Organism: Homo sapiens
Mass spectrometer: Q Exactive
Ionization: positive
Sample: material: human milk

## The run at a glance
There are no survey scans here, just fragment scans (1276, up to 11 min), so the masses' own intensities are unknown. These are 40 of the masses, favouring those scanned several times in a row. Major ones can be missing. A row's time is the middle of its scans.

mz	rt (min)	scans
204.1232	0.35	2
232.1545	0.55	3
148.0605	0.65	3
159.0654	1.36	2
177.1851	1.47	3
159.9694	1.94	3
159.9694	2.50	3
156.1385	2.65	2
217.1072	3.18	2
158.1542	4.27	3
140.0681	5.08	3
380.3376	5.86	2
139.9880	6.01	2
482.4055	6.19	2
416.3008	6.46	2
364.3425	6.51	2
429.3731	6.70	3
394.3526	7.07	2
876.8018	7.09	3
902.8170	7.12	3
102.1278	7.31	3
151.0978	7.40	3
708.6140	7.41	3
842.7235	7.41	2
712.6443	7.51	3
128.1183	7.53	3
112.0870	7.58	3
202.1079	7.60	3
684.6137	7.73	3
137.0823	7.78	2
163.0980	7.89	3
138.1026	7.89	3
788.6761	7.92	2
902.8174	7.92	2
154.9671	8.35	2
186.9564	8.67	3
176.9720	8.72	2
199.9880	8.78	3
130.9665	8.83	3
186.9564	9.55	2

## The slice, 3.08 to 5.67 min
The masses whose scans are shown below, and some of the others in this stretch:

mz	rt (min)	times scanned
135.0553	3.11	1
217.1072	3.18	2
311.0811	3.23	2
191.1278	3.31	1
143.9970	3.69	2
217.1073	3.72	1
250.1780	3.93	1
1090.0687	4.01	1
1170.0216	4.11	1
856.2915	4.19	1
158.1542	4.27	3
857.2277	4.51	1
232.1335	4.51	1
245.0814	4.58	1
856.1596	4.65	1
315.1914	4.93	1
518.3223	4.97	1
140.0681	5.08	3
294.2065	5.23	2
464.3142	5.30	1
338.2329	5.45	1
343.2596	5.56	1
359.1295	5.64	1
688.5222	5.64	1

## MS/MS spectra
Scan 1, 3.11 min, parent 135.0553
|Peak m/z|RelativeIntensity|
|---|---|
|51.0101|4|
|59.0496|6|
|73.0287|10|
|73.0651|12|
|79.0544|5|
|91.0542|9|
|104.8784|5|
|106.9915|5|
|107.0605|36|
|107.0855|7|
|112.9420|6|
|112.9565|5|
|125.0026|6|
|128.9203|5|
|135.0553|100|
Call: Ion formula C7H7N2O+; adduct and structure open.

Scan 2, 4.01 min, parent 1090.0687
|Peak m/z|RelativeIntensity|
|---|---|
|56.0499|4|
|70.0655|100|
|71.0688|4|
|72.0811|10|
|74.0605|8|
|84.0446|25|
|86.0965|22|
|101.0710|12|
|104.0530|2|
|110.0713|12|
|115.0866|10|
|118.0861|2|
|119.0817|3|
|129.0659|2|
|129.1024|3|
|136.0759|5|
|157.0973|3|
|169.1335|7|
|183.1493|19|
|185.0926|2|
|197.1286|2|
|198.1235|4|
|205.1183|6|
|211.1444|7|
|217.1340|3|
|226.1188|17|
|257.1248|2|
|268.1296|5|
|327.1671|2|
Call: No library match. No confident formula. By mass alone: 169.1335 C9H17N2O+, 136.0759 C8H10NO+, 115.0866 C5H11N2O+, 110.0713 C5H8N3+, 101.0710 C4H9N2O+, 86.0965 C5H12N+, 84.0446 C4H6NO+, 74.0605 C3H8NO+, 72.0811 C4H10N+, 70.0655 C4H8N+. Often a marker: 86.0965 (leucine or isoleucine immonium), 84.0446 (glutamate or glutamine fragment), 70.0655 (proline immonium); isomers are possible.

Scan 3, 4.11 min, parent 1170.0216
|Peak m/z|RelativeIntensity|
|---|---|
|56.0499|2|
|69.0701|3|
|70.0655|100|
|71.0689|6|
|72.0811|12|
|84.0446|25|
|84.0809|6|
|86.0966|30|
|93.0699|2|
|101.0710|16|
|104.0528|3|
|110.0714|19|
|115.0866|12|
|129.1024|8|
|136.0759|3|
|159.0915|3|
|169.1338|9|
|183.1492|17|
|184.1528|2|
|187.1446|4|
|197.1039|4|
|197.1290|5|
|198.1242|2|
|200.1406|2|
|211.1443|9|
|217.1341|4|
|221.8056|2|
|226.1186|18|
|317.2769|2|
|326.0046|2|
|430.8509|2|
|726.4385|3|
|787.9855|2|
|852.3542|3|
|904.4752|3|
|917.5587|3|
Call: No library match. No confident formula. By mass alone: 169.1338 C9H17N2O+, 129.1024 C6H13N2O+, 115.0866 C5H11N2O+, 110.0714 C5H8N3+, 101.0710 C4H9N2O+, 86.0966 C5H12N+, 84.0809 C5H10N+, 84.0446 C4H6NO+, 72.0811 C4H10N+, 70.0655 C4H8N+. Often a marker: 110.0714 (histidine immonium), 86.0966 (leucine or isoleucine immonium), 84.0446 (glutamate or glutamine fragment); isomers are possible.

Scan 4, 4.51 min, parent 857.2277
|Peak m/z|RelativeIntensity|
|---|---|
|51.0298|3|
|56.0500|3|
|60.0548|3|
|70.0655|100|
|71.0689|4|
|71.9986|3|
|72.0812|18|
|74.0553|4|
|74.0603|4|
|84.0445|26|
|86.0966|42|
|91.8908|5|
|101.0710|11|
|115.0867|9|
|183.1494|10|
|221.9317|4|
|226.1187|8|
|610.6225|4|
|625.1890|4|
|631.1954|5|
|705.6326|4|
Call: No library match. No confident formula. By mass alone: 115.0867 C5H11N2O+, 101.0710 C4H9N2O+, 86.0966 C5H12N+, 84.0445 C4H6NO+, 72.0812 C4H10N+, 70.0655 C4H8N+. Often a marker: 86.0966 (leucine or isoleucine immonium), 84.0445 (glutamate or glutamine fragment), 70.0655 (proline immonium); isomers are possible.

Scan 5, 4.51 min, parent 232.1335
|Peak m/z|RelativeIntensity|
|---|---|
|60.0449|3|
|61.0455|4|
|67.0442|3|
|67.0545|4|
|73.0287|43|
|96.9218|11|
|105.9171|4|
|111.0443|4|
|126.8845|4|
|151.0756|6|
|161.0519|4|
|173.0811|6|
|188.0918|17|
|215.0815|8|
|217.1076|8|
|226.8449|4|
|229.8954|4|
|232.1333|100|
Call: Best ion formula, uncertain: C14H18NO2+.
Peaks:
- 60.0449 = C2H6NO+ loss of C12H12O
- 67.0545 = C5H7+ loss of C9H11NO2
- 73.0287 = C3H5O2+ loss of C11H13N
- 111.0443 = C6H7O2+ loss of C8H11N
- 151.0756 = C9H11O2+ loss of C5H7N
- 232.1333 = precursor

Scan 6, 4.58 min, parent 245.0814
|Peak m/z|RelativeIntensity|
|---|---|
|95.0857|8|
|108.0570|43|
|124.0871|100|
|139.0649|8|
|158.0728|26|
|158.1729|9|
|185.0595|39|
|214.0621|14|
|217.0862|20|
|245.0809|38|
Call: C14H13O4+; most likely C14H12O4 as [M+H]+. No structure assigned.
Peaks:
- 108.0570 = C7H8O+•
- 158.0728 = C11H10O+•
- 185.0595 = C12H9O2+ loss of C2H4O2
- 214.0621 = C13H10O3+•
- 217.0862 = C13H13O3+ loss of CO
- 245.0809 = precursor

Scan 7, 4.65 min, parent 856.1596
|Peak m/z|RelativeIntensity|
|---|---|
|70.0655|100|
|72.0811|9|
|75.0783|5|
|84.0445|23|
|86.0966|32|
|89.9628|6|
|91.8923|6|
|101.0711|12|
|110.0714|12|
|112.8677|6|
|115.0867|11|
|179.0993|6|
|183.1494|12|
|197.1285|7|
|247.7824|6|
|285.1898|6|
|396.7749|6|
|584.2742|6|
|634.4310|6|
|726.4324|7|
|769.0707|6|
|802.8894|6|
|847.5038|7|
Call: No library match. No confident formula. By mass alone: 115.0867 C5H11N2O+, 110.0714 C5H8N3+, 101.0711 C4H9N2O+, 86.0966 C5H12N+, 84.0445 C4H6NO+, 72.0811 C4H10N+, 70.0655 C4H8N+. Often a marker: 86.0966 (leucine or isoleucine immonium), 84.0445 (glutamate or glutamine fragment), 70.0655 (proline immonium); isomers are possible.

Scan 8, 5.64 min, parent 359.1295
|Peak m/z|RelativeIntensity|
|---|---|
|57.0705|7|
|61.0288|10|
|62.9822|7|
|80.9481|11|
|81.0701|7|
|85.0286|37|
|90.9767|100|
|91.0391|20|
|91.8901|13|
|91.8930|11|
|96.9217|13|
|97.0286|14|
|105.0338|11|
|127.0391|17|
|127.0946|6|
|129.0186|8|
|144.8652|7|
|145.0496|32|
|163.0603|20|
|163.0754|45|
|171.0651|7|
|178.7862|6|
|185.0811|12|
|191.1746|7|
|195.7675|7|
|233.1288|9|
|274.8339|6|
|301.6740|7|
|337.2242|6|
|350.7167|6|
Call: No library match. No confident formula. By mass alone: 171.0651 C8H11O4+, 163.0603 C6H11O5+, 145.0496 C6H9O4+, 129.0186 C5H5O4+, 127.0391 C6H7O3+, 97.0286 C5H5O2+, 91.0391 C3H7O3+, 85.0286 C4H5O2+, 81.0701 C6H9+, 61.0288 C2H5O2+. Often a marker: 163.0603 (hexose oxonium); isomers are possible.

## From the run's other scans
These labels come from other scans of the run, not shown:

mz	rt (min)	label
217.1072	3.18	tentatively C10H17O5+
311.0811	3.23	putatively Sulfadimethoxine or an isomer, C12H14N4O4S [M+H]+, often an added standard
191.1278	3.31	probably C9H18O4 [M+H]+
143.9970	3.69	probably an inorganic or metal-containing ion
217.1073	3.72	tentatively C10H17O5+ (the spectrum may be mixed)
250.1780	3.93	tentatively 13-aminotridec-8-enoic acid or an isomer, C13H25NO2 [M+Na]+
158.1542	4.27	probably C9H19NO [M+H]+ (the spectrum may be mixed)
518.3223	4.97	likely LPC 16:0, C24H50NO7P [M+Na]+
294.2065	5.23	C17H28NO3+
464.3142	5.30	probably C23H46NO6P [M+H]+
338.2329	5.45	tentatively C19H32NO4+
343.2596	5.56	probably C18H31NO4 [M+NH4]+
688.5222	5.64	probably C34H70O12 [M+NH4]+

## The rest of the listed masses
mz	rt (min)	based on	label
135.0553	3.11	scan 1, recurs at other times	probably C7H7N2O+ (perhaps background, or a peak's tail)
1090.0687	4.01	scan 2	no label
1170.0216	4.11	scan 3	no label
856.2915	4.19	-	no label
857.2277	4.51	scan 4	no label
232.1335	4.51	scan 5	tentatively C14H18NO2+
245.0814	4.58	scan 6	probably C14H12O4 [M+H]+
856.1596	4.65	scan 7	no label
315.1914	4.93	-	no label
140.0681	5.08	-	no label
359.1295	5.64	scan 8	no label